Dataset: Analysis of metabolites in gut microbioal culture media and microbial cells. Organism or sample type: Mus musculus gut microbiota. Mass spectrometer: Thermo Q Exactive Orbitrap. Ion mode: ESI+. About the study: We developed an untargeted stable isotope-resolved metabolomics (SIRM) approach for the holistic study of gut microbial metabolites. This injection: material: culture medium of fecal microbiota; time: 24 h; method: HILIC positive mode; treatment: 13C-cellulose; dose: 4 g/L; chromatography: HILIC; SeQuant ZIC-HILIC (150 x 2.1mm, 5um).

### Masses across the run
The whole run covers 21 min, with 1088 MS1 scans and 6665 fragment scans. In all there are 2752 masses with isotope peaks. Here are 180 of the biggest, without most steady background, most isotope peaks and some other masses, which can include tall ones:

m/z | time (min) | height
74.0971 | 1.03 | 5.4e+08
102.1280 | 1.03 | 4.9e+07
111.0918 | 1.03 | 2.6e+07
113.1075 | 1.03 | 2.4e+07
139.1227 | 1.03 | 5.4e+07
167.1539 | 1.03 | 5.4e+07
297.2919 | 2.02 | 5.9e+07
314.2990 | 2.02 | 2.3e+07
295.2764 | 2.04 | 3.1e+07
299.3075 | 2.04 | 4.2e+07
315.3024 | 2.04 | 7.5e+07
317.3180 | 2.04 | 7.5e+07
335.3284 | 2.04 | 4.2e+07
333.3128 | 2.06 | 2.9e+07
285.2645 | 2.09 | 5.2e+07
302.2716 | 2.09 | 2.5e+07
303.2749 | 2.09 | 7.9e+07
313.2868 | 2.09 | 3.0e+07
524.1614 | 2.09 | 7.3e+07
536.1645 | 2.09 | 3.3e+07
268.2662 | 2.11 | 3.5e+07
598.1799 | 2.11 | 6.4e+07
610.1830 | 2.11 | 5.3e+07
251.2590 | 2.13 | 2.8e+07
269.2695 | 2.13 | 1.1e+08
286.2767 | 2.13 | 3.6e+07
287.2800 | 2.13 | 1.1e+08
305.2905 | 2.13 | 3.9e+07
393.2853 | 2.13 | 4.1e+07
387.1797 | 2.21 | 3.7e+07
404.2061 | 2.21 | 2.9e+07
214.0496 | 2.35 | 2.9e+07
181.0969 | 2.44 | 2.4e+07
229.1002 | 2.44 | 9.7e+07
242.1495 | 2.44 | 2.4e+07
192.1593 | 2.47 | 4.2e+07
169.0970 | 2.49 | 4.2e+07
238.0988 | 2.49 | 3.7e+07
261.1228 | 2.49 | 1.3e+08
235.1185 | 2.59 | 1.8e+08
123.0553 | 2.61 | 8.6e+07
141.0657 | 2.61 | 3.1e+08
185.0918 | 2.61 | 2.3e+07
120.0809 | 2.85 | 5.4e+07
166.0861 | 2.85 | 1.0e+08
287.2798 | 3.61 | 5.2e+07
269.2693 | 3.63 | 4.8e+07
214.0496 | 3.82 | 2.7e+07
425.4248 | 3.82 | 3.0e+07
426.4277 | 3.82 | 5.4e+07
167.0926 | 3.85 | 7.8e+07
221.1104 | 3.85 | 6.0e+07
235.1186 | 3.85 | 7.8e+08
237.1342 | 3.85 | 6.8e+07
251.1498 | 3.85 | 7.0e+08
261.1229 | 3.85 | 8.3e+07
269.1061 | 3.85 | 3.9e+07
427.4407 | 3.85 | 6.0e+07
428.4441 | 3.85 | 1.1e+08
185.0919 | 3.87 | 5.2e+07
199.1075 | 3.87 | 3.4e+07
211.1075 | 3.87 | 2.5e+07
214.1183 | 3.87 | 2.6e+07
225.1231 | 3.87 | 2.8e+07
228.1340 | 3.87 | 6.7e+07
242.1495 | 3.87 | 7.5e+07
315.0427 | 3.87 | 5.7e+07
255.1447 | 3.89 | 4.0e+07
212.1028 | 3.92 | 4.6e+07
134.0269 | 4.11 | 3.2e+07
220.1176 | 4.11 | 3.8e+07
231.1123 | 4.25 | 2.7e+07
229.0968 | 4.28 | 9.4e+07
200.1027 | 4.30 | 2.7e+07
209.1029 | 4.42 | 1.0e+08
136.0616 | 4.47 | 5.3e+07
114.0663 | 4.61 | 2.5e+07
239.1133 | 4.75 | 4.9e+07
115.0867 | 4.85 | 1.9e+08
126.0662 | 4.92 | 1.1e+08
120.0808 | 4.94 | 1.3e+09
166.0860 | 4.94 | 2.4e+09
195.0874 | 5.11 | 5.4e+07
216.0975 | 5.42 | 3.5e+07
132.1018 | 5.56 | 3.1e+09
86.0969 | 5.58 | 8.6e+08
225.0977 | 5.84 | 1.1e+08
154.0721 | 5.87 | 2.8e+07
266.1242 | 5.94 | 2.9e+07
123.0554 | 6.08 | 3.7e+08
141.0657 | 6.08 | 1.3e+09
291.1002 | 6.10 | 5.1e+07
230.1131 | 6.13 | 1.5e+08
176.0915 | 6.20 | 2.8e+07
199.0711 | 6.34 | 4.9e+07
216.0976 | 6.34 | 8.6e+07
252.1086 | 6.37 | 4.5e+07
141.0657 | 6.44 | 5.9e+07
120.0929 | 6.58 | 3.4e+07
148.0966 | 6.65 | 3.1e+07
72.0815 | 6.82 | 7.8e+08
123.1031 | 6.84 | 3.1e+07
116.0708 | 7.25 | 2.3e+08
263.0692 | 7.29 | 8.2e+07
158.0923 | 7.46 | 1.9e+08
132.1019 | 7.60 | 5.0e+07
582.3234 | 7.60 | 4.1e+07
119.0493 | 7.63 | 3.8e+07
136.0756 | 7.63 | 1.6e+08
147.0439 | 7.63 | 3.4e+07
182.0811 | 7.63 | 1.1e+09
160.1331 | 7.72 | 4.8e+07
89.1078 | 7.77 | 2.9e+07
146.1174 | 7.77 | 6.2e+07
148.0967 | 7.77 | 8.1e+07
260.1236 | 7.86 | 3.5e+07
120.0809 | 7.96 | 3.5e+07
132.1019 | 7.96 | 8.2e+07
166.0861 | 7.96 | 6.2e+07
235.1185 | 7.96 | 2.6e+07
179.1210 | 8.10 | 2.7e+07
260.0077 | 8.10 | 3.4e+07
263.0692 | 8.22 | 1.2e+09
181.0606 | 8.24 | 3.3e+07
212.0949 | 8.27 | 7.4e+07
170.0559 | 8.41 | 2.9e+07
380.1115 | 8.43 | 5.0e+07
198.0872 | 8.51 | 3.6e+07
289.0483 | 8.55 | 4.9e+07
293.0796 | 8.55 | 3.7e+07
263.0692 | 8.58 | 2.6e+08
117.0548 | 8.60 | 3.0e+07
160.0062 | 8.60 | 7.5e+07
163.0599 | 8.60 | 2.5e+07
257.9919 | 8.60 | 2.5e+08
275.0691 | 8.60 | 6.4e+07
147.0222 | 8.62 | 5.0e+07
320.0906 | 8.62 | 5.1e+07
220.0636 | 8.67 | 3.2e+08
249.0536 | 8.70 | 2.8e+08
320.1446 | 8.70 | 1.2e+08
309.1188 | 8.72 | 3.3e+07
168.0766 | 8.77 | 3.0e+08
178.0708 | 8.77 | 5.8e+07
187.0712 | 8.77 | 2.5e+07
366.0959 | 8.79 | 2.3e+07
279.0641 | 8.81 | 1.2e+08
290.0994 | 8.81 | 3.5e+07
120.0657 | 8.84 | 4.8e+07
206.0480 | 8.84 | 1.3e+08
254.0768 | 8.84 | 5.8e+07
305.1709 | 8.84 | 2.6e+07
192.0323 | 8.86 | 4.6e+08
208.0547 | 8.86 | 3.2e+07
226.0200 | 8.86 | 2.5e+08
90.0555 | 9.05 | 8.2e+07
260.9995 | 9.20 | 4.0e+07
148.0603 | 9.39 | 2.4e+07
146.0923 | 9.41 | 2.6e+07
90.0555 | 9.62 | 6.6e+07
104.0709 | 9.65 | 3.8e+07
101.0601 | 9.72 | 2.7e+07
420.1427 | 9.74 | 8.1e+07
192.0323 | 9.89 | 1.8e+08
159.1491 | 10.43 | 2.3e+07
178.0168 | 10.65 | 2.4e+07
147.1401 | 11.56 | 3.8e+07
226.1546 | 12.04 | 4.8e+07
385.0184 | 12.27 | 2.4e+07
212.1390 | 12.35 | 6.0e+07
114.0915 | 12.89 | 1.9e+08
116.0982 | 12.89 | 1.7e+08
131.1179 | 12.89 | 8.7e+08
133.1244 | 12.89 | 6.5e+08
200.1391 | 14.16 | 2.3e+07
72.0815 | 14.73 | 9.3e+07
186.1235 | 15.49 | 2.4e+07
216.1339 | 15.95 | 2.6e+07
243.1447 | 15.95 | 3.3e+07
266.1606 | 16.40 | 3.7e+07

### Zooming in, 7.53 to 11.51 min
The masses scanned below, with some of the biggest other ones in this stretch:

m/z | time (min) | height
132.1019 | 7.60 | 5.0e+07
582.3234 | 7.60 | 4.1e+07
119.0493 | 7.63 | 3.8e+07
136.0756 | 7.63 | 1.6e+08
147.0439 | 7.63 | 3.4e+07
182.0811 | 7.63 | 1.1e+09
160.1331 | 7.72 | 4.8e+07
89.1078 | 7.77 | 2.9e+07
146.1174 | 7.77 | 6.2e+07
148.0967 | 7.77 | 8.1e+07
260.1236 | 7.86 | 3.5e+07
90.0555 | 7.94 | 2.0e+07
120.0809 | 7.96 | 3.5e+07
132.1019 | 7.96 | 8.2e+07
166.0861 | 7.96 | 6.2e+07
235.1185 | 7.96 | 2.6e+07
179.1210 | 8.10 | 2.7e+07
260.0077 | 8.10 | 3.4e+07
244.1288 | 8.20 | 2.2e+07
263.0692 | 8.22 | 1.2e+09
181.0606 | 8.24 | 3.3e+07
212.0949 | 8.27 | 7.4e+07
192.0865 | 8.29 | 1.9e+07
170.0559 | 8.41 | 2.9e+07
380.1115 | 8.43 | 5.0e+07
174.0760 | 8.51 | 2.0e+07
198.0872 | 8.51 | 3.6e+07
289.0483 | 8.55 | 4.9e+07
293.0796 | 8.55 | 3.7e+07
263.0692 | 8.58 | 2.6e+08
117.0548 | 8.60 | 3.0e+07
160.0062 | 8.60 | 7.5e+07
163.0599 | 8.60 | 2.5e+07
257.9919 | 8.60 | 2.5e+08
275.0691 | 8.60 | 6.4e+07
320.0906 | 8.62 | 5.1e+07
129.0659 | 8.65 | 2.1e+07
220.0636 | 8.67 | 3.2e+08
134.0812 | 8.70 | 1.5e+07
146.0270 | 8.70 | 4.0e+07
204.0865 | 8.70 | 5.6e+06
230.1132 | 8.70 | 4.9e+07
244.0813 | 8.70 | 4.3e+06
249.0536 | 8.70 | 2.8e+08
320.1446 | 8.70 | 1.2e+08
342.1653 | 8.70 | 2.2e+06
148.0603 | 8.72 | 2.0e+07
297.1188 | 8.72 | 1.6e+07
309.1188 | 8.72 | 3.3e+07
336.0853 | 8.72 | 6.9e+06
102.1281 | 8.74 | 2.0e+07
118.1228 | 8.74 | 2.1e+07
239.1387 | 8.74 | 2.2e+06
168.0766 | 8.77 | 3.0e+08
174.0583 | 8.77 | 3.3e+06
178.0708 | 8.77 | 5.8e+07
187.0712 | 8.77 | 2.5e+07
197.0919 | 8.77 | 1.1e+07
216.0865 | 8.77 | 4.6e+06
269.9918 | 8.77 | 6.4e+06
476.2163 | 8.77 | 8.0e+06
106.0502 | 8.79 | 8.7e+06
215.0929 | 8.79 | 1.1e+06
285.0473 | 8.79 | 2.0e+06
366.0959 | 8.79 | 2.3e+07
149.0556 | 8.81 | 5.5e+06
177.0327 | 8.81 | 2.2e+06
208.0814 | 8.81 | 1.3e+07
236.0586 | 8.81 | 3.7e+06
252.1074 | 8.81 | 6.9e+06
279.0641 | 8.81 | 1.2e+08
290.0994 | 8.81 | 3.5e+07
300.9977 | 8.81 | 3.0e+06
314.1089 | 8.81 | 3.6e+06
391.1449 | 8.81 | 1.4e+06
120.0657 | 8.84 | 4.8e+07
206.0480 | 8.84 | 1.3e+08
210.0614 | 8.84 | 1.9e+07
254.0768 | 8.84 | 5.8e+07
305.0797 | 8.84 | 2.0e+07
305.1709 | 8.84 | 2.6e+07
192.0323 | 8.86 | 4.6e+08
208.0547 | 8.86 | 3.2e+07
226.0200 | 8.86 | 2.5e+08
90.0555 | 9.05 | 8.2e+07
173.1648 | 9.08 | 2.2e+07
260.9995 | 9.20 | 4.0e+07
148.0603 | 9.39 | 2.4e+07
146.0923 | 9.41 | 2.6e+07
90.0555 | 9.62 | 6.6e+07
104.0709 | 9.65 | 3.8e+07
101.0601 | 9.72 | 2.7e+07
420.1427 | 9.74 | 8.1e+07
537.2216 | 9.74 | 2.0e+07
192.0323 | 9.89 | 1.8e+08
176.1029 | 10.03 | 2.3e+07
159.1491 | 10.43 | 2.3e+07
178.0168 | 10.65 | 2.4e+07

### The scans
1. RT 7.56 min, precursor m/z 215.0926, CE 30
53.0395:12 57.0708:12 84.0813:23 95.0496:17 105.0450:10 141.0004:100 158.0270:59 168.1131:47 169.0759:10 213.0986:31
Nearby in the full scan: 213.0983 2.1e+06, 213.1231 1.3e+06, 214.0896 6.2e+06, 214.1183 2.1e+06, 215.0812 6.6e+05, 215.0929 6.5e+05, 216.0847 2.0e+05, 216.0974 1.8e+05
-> Fragments with one fitting formula: 105.0450 C6H5N2+, 95.0496 C6H7O+, 84.0813 C5H10N+. Often a marker: 84.0813 (lysine or pipecolate immonium); isomers are possible. The spectrum may be mixed.

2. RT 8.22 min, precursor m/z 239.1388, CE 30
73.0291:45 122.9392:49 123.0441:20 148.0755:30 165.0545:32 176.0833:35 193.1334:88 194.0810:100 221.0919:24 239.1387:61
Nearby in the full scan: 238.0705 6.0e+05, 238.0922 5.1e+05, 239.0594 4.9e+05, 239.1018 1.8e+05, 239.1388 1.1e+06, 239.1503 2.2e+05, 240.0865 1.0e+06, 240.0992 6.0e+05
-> Likely NCCCNC(Cc1ccc(O)cc1)C(=O)O or a close isomer (C12H18N2O3, [M+H]+). Confidence 0.81.
Possible structures for C12H18N2O3 [M+H]+ (probability): NCCCNC(Cc1ccc(O)cc1)C(=O)O (0.42); other (0.58)
Peak formulas, by exact mass: 73.0291 C3H5O2+; 123.0441 C7H7O2+; 148.0755 C9H10NO+; 165.0545 C9H9O3+; 176.0833 C11H12O2+•; 193.1334 C11H17N2O+; 194.0810 C10H12NO3+; 239.1387 C12H19N2O3+ (precursor)

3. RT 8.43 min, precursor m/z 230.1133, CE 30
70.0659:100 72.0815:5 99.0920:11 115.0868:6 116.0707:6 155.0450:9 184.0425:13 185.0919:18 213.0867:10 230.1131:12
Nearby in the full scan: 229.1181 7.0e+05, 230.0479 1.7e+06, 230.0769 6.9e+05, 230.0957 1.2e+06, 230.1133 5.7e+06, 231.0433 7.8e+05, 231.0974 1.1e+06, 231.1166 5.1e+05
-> Likely formula C9H15N3O4 ([M+H]+, ion C9H16N3O4+). Confidence 0.96.
Possible structures for C9H15N3O4 [M+H]+ (probability): prolylasparagine, NC(=O)CC(NC(=O)C1CCCN1)C(=O)O (0.17); other (0.83)
Peak formulas, by exact mass: 70.0659 C4H8N+; 72.0815 C4H10N+; 99.0920 C5H11N2+; 115.0868 C5H11N2O+; 116.0707 C5H10NO2+; 155.0450 C6H7N2O3+; 185.0919 C8H13N2O3+; 213.0867 C9H13N2O4+; 230.1131 C9H16N3O4+ (precursor)

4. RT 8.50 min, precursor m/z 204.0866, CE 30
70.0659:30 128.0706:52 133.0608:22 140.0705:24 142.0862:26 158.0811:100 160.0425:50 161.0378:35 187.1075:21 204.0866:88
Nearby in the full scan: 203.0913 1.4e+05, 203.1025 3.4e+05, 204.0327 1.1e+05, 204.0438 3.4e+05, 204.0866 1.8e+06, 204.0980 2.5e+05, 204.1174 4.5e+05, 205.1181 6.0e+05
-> Likely formula C8H13NO5 ([M+H]+, ion C8H14NO5+). Confidence 0.95.
Peak formulas, by exact mass: 70.0659 C4H8N+; 128.0706 C6H10NO2+; 140.0705 C7H10NO2+; 142.0862 C7H12NO2+; 158.0811 C7H12NO3+; 204.0866 C8H14NO5+ (precursor)

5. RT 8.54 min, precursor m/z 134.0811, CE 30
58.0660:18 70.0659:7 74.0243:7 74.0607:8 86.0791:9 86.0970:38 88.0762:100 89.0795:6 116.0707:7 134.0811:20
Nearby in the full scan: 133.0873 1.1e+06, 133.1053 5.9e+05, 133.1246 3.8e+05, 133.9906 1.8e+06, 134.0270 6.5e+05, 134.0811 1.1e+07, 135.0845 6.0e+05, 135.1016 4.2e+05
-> Likely formula C5H11NO3 ([M+H]+, ion C5H12NO3+). Confidence 0.99. Likely class: Carboxylic acids and derivatives.
Peak formulas, by exact mass: 58.0660 C3H8N+; 70.0659 C4H8N+; 74.0243 C2H4NO2+; 74.0607 C3H8NO+; 88.0762 C4H10NO+; 116.0707 C5H10NO2+; 134.0811 C5H12NO3+ (precursor)

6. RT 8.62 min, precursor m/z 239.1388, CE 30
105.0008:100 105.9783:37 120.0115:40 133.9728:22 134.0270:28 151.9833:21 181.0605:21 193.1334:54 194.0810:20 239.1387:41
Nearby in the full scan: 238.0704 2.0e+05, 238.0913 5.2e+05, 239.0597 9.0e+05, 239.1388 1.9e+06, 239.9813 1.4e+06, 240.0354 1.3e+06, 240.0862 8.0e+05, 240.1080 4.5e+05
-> Best ion formula, uncertain: C12H19N2O3+. This spectrum alone may not be enough to confirm it. Much of the strong signal is not assigned to this ion.

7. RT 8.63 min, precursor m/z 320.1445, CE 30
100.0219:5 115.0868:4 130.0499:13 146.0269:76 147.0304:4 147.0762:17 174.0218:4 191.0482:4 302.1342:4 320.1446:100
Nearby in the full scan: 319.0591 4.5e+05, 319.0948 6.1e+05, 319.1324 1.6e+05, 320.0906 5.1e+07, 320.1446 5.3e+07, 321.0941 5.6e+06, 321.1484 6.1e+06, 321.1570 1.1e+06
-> Fragments with one fitting formula: 147.0762 C5H11N2O3+, 130.0499 C5H8NO3+, 115.0868 C5H11N2O+.

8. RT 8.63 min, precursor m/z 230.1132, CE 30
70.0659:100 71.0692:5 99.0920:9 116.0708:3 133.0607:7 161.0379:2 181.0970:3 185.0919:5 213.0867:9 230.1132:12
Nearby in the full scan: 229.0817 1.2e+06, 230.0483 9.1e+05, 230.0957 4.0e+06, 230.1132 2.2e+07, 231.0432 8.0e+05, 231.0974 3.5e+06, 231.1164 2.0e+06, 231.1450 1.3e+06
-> Tentatively prolylasparagine, NC(=O)CC(NC(=O)C1CCCN1)C(=O)O or a related isomer (C9H15N3O4, [M+H]+). Confidence 0.67. Likely class: Peptidomimetics.
Peak formulas, by exact mass: 70.0659 C4H8N+; 99.0920 C5H11N2+; 133.0607 C4H9N2O3+; 185.0919 C8H13N2O3+; 213.0867 C9H13N2O4+; 230.1132 C9H16N3O4+ (precursor)

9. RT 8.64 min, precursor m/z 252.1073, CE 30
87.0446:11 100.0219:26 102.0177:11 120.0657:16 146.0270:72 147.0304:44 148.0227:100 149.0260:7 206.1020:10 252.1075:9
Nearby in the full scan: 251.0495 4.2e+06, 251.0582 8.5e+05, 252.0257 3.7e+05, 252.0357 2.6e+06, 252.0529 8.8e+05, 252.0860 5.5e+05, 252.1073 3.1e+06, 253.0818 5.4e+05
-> Likely formula C9H17NO7 ([M+H]+, ion C9H18NO7+). The spectrum may be mixed.

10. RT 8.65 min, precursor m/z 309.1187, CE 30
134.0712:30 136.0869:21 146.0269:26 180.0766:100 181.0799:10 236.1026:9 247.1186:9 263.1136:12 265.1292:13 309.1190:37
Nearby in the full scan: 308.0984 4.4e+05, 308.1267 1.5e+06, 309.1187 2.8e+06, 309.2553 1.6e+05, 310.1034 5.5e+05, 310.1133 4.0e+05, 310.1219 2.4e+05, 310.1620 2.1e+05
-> Best ion formula, uncertain: C13H17N4O5+. Confidence 0.65.
Peak formulas, by exact mass: 134.0712 C7H8N3+; 136.0869 C7H10N3+; 180.0766 C8H10N3O2+; 236.1026 C11H14N3O3+; 247.1186 C12H15N4O2+; 263.1136 C12H15N4O3+; 265.1292 C12H17N4O3+; 309.1190 C13H17N4O5+ (precursor)

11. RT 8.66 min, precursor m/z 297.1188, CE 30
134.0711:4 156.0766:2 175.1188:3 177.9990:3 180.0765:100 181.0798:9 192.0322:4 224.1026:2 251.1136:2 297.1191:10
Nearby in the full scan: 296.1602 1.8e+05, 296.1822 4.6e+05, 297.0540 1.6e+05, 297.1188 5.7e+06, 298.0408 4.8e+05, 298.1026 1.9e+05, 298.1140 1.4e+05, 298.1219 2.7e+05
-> Likely formula C12H16N4O5 ([M+H]+, ion C12H17N4O5+). Confidence 0.75.
Peak formulas, by exact mass: 180.0765 C8H10N3O2+; 297.1191 C12H17N4O5+ (precursor)

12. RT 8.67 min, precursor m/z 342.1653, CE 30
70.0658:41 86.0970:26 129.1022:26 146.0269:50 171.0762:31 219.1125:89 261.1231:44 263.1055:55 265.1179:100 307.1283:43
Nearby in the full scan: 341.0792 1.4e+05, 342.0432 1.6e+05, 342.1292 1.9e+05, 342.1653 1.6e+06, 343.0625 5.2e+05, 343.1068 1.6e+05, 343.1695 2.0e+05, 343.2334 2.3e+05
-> Best ion formula, uncertain: C15H24N3O6+. This spectrum alone may not be enough to confirm it. Confidence 0.63.
Peak formulas, by exact mass: 70.0658 C4H8N+; 86.0970 C5H12N+; 129.1022 C6H13N2O+; 171.0762 C7H11N2O3+; 219.1125 C12H15N2O2+; 261.1231 C14H17N2O3+; 265.1179 C13H17N2O4+; 307.1283 C15H19N2O5+

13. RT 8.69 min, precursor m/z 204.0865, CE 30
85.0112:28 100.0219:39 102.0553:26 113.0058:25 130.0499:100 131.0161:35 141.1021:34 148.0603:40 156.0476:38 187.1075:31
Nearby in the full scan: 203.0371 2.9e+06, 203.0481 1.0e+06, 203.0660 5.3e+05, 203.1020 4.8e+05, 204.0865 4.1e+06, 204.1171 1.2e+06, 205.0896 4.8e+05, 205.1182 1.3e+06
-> Composition C8H14NO5+; not identified further.

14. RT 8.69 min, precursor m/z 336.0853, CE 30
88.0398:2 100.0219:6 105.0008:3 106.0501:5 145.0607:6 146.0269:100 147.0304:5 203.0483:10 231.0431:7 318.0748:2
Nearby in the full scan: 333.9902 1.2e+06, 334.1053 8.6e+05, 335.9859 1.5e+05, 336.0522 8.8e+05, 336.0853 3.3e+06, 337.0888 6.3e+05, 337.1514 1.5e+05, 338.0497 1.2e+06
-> Ranked ion formulas (unconfirmed): C11H18N3O7S+, score 0.78. The first would be C11H17N3O7S as [M+H]+. If C11H18N3O7S+: peaks explained: 231.0431 C8H11N2O4S+, 203.0483 C7H11N2O3S+, 146.0269 C5H8NO2S+, 145.0607 C5H9N2O3+, 106.0501 C3H8NO3+, 100.0219 C4H6NS+.

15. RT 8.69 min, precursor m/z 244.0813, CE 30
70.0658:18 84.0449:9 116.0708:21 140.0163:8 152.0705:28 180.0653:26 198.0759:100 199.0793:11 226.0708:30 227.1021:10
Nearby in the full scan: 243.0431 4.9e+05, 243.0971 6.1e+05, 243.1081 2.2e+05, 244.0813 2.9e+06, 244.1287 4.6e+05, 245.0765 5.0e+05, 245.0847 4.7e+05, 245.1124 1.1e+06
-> Likely formula C10H13NO6 ([M+H]+, ion C10H14NO6+). Confidence 0.97.
Peak formulas, by exact mass: 70.0658 C4H8N+; 84.0449 C4H6NO+; 116.0708 C5H10NO2+; 152.0705 C8H10NO2+; 180.0653 C9H10NO3+; 198.0759 C9H12NO4+; 226.0708 C10H12NO5+

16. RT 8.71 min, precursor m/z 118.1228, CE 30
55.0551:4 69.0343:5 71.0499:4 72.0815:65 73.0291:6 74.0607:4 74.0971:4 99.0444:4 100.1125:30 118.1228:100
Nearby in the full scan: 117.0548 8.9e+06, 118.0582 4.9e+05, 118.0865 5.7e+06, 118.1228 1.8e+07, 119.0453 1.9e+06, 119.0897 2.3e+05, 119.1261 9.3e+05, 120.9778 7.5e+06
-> Best ion formula, uncertain: C6H16NO+. This spectrum alone may not be enough to confirm it. Confidence 0.82.
Possible structures for C6H15NO [M+H]+ (probability): N,N-Diethylethanolamine, CCN(CC)CCO (0.44); other (0.56)
Peak formulas, by exact mass: 55.0551 C4H7+; 72.0815 C4H10N+; 74.0607 C3H8NO+; 74.0971 C4H12N+; 100.1125 C6H14N+; 118.1228 C6H16NO+ (precursor)

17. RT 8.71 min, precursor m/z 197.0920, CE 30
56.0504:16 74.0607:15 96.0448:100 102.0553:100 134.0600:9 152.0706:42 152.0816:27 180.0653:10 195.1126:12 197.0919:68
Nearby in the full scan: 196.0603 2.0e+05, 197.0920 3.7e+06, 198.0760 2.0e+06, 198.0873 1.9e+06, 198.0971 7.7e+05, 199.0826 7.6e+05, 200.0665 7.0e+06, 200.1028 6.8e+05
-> Composition C9H13N2O3+; not identified further. Confidence 0.98.
Peak formulas, by exact mass: 56.0504 C3H6N+; 74.0607 C3H8NO+; 96.0448 C5H6NO+; 102.0553 C4H8NO2+; 134.0600 C8H8NO+; 152.0706 C8H10NO2+; 180.0653 C9H10NO3+; 197.0919 C9H13N2O3+ (precursor)

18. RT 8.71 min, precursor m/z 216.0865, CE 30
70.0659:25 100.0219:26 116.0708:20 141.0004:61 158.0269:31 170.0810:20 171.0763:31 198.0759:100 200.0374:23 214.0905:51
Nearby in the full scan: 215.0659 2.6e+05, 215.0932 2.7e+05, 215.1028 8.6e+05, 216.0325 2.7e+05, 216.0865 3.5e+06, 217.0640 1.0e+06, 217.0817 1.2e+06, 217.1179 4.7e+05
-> [M+H]+ of C9H13NO5; best candidate, uncertain: Succinyl-L-proline, O=C(O)CCC(=O)N1CCCC1C(=O)O. Much of the strong signal is not assigned to this ion.

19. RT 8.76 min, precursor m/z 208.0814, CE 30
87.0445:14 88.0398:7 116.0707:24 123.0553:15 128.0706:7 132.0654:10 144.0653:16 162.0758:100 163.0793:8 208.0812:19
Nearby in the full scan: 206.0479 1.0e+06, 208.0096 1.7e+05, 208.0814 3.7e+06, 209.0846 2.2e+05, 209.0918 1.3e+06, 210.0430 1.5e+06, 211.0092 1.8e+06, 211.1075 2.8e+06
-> Composition C7H14NO6+; not identified further. Confidence 1.00.
Peak formulas, by exact mass: 87.0445 C4H7O2+; 88.0398 C3H6NO2+; 116.0707 C5H10NO2+; 128.0706 C6H10NO2+; 132.0654 C5H10NO3+; 144.0653 C6H10NO3+; 162.0758 C6H12NO4+; 208.0812 C7H14NO6+ (precursor)

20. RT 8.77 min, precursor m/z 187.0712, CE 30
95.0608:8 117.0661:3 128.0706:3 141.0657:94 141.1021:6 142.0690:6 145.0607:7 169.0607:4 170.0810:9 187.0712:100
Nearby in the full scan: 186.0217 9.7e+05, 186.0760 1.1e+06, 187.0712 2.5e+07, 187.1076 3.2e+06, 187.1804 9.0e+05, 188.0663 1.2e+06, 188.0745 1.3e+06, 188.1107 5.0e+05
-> Composition C7H11N2O4+; not identified further. Confidence 1.00.
Peak formulas, by exact mass: 95.0608 C5H7N2+; 141.0657 C6H9N2O2+; 145.0607 C5H9N2O3+; 169.0607 C7H9N2O3+; 187.0712 C7H11N2O4+ (precursor)

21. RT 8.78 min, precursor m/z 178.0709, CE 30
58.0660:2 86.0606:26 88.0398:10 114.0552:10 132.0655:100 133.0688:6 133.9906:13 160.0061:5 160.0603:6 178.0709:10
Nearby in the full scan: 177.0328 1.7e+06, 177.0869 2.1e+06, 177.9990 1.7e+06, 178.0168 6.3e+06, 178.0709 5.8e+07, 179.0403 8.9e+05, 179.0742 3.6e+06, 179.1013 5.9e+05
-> Likely formula C6H11NO5 ([M+H]+, ion C6H12NO5+). Confidence 0.99. Likely class: Carboxylic acids and derivatives.
Possible structures for C6H11NO5 [M+H]+ (probability): 2-(carboxymethylamino)-3-hydroxybutanoic acid, CC(O)C(NCC(=O)O)C(=O)O (0.13); other (0.87)
Peak formulas, by exact mass: 86.0606 C4H8NO+; 88.0398 C3H6NO2+; 114.0552 C5H8NO2+; 132.0655 C5H10NO3+; 160.0603 C6H10NO4+; 178.0709 C6H12NO5+ (precursor)

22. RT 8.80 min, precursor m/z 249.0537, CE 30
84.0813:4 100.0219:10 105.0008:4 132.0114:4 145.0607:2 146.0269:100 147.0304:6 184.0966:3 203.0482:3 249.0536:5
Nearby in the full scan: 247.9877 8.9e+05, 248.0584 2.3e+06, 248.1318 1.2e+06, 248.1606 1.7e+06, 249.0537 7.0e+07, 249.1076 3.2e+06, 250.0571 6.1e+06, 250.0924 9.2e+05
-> Likely formula C8H12N2O5S ([M+H]+, ion C8H13N2O5S+). Confidence 1.00. Likely class: Carboxylic acids and derivatives.
Possible structures for C8H12N2O5S [M+H]+ (probability): CC1(C(=O)NCC(=O)O)NC(C(=O)O)CS1 (in silico) (0.16); O=C(O)CNC(=O)C1CSCC(C(=O)O)N1 (in silico) (0.03); other (0.81)
Peak formulas, by exact mass: 100.0219 C4H6NS+; 146.0269 C5H8NO2S+; 249.0536 C8H13N2O5S+ (precursor)

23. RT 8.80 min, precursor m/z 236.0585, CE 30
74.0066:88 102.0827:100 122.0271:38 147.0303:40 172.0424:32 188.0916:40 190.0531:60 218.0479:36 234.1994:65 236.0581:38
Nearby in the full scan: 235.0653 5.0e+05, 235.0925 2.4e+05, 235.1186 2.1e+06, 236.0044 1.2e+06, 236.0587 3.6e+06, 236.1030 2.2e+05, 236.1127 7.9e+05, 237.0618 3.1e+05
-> Best ion formula, uncertain: C8H14NO5S+. Confidence 0.84.
Peak formulas, by exact mass: 74.0066 C2H4NS+; 122.0271 C3H8NO2S+; 172.0424 C7H10NO2S+; 188.0916 C8H14NO4+; 190.0531 C7H12NO3S+; 218.0479 C8H12NO4S+; 236.0581 C8H14NO5S+ (precursor)

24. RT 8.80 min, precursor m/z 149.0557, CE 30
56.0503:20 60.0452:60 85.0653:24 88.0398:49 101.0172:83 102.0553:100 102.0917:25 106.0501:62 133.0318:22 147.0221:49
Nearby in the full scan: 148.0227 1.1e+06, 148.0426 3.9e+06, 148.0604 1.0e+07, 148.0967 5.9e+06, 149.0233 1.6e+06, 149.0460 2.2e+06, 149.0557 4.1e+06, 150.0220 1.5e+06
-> Precursor loses HNCO to 106.0501. Fragments with one fitting formula: 106.0501 C3H8NO3+, 102.0553 C4H8NO2+, 88.0398 C3H6NO2+. The spectrum may be mixed.

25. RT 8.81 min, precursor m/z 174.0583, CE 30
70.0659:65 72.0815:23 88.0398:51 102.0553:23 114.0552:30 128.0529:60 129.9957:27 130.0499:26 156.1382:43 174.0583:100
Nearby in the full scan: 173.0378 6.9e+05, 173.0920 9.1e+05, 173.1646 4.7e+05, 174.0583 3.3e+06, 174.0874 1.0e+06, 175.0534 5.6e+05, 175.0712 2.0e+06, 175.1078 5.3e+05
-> Best ion formula, uncertain: C7H12NO2S+. Confidence 0.62.
Peak formulas, by exact mass: 70.0659 C4H8N+; 72.0815 C4H10N+; 88.0398 C3H6NO2+; 102.0553 C4H8NO2+; 114.0552 C5H8NO2+; 128.0529 C6H10NS+; 129.9957 C4H4NO2S+; 174.0583 C7H12NO2S+ (precursor)

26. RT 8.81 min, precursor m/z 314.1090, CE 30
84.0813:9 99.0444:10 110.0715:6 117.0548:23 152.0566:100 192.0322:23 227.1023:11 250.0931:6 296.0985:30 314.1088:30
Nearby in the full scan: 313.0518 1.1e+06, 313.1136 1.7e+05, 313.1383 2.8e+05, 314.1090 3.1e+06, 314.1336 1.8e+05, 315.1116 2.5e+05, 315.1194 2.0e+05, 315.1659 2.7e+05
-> Precursor loses H2O to 296.0985, C6H10O5 to 152.0566. Fragments with one fitting formula: 117.0548 C5H9O3+, 110.0715 C5H8N3+, 99.0444 C5H7O2+, 84.0813 C5H10N+.

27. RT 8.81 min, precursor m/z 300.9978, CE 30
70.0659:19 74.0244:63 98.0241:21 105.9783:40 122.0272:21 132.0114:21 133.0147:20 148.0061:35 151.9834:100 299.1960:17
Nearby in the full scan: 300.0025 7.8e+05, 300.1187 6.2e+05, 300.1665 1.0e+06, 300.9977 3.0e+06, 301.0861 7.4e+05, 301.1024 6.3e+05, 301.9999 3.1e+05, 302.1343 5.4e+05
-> Fragments with one fitting formula: 98.0241 C4H4NO2+, 74.0244 C2H4NO2+, 70.0659 C4H8N+. Often a marker: 70.0659 (proline immonium); isomers are possible.

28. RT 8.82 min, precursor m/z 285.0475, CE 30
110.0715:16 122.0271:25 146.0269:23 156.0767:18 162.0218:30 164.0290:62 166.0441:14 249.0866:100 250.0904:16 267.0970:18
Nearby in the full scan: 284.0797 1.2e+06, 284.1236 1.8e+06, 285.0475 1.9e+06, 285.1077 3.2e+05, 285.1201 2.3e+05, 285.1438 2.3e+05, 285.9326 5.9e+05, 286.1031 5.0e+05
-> Not annotated.

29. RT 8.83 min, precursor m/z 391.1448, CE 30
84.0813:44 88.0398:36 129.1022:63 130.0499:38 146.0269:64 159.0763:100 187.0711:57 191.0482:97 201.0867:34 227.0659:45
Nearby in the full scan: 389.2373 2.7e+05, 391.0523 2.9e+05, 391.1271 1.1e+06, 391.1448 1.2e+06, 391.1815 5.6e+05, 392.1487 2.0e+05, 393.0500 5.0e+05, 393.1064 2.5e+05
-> Fragments with one fitting formula: 159.0763 C6H11N2O3+, 130.0499 C5H8NO3+, 129.1022 C6H13N2O+, 88.0398 C3H6NO2+, 84.0813 C5H10N+. Often a marker: 84.0813 (lysine or pipecolate immonium); isomers are possible. The spectrum may be mixed.

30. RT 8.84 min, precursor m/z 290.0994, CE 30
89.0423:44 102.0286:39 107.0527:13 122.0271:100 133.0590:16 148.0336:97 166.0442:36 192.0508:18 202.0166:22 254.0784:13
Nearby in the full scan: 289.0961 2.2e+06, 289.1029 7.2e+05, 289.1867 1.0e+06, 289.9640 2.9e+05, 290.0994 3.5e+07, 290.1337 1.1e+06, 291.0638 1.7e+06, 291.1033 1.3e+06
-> Precursor loses 2 H2O to 254.0784.

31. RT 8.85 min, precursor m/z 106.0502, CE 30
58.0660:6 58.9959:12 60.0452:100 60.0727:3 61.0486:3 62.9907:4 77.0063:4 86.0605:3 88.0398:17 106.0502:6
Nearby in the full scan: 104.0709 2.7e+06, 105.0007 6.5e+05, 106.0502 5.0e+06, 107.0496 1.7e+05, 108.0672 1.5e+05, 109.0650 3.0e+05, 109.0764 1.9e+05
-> Composition C3H8NO3+; not identified further. Confidence 1.00. Likely class: Carboxylic acids and derivatives. May be an in-source fragment.
Peak formulas, by exact mass: 60.0452 C2H6NO+; 88.0398 C3H6NO2+; 106.0502 C3H8NO3+ (precursor)

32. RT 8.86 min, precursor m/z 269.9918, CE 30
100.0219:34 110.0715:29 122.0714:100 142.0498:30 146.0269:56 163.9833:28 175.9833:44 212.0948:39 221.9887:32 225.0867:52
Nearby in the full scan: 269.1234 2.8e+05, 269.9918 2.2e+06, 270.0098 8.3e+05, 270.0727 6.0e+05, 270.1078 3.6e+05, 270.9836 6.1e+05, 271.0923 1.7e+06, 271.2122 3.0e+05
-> Precursor loses CH4S to 221.9887. The spectrum may be mixed.

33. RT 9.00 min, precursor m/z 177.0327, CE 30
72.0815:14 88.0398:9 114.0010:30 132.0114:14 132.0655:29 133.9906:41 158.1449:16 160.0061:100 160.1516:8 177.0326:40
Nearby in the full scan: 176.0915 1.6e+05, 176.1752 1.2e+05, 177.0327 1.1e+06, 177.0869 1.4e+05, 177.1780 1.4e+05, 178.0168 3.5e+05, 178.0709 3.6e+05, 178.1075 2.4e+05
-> Composition C5H9N2O3S+; not identified further. Confidence 0.97.
Peak formulas, by exact mass: 88.0398 C3H6NO2+; 114.0010 C4H4NOS+; 132.0114 C4H6NO2S+; 133.9906 C3H4NO3S+; 160.0061 C5H6NO3S+; 177.0326 C5H9N2O3S+ (precursor)

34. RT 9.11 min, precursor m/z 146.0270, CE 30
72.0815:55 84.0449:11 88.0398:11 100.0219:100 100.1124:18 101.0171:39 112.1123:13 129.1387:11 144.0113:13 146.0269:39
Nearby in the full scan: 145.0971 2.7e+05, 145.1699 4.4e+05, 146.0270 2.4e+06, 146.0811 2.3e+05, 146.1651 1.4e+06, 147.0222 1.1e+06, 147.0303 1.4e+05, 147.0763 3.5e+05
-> Composition C5H8NO2S+; not identified further.

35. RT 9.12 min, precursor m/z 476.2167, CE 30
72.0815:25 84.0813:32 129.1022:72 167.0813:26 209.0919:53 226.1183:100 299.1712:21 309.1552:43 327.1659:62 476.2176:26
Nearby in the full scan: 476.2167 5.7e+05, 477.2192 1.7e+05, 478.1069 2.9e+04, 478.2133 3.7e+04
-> Fragments with one fitting formula: 129.1022 C6H13N2O+, 84.0813 C5H10N+, 72.0815 C4H10N+. Often a marker: 84.0813 (lysine or pipecolate immonium); isomers are possible. Ranked ion formulas (unconfirmed): C19H34N5O7S+, score 0.30.

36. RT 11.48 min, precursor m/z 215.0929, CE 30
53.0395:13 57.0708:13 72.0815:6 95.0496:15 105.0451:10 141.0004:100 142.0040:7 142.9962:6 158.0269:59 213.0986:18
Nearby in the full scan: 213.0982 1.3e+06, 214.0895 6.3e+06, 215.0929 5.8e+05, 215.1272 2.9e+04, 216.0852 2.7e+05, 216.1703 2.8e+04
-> Precursor loses C6H10O5 to 53.0395. Fragments with one fitting formula: 105.0451 C6H5N2+, 95.0496 C6H7O+, 72.0815 C4H10N+.

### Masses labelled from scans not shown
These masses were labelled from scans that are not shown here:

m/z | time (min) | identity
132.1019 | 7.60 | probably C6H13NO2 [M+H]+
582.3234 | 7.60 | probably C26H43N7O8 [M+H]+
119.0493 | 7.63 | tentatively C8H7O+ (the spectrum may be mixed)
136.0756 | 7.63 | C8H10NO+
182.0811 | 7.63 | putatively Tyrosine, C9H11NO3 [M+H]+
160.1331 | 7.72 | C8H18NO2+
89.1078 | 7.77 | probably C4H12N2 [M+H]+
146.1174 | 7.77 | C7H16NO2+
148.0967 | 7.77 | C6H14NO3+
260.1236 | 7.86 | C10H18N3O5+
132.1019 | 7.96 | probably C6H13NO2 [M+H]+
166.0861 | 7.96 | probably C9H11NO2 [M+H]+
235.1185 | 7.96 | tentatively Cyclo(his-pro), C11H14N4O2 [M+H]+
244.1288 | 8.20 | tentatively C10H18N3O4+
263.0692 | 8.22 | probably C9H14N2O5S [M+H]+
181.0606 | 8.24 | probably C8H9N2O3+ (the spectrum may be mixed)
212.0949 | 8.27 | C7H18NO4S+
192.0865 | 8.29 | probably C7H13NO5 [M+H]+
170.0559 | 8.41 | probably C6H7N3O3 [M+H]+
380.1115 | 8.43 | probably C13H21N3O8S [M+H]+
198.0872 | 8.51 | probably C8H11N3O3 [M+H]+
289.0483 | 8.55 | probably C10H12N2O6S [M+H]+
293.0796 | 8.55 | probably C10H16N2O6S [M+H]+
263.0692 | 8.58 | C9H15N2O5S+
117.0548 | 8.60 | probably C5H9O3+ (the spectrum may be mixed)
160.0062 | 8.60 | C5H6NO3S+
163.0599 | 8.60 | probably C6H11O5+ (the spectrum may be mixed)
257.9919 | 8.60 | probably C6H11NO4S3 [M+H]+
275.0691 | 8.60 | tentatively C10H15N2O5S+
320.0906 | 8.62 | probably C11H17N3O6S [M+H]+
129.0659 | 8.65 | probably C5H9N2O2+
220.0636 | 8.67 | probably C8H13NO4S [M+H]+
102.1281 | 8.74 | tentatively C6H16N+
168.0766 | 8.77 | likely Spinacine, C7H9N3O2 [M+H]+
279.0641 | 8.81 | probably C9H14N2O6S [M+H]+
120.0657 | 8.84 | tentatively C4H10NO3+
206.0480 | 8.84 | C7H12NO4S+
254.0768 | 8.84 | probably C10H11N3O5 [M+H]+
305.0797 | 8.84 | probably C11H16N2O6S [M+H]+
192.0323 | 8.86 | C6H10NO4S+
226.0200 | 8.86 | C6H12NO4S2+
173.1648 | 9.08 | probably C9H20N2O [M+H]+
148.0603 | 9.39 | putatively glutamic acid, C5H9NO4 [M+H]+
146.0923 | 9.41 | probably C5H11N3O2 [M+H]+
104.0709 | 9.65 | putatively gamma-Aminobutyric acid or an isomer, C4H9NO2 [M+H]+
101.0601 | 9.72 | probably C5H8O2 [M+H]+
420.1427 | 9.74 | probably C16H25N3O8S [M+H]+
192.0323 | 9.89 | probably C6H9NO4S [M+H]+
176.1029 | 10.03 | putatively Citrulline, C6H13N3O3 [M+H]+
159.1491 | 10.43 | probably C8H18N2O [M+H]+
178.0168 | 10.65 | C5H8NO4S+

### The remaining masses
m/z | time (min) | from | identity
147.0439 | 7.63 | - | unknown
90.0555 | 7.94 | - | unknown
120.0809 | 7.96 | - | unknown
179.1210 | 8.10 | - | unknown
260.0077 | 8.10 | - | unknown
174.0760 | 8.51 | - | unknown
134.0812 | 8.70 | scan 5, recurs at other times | probably C5H11NO3 [M+H]+ (perhaps background, or a peak's tail)
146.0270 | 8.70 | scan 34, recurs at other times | probably C5H8NO2S+ (perhaps background, or a peak's tail)
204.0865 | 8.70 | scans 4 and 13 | probably C8H13NO5 [M+H]+
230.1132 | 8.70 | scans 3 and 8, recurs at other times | tentatively prolylasparagine or an isomer, C9H15N3O4 [M+H]+ (perhaps background, or a peak's tail)
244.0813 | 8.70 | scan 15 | probably C10H13NO6 [M+H]+
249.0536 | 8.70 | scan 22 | probably C8H12N2O5S [M+H]+
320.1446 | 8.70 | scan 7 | unknown
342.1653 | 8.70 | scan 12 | tentatively C15H24N3O6+
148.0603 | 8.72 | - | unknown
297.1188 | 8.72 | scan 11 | probably C12H16N4O5 [M+H]+
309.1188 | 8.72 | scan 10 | tentatively C13H17N4O5+
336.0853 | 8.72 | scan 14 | unknown
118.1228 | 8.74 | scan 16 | tentatively C6H16NO+
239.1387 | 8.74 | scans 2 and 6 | likely NCCCNC(Cc1ccc(O)cc1)C(=O)O or an isomer, C12H18N2O3 [M+H]+
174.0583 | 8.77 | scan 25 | tentatively C7H12NO2S+
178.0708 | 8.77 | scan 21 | probably C6H11NO5 [M+H]+
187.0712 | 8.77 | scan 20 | C7H11N2O4+
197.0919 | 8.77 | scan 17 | C9H13N2O3+
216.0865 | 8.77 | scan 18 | tentatively Succinyl-L-proline, C9H13NO5 [M+H]+ (the spectrum may be mixed)
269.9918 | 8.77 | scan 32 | unknown
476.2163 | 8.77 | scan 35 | unknown
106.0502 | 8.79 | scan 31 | C3H8NO3+
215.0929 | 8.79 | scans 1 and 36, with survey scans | probably an isotope peak of 212.0949
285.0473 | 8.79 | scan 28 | unknown
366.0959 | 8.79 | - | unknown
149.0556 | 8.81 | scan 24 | unknown
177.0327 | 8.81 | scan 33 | C5H9N2O3S+
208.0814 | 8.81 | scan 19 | C7H14NO6+
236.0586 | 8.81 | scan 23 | tentatively C8H14NO5S+
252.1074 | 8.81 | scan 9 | probably C9H17NO7 [M+H]+ (the spectrum may be mixed)
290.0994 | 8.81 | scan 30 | unknown
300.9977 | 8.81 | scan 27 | unknown
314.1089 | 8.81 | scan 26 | unknown
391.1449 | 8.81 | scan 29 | unknown
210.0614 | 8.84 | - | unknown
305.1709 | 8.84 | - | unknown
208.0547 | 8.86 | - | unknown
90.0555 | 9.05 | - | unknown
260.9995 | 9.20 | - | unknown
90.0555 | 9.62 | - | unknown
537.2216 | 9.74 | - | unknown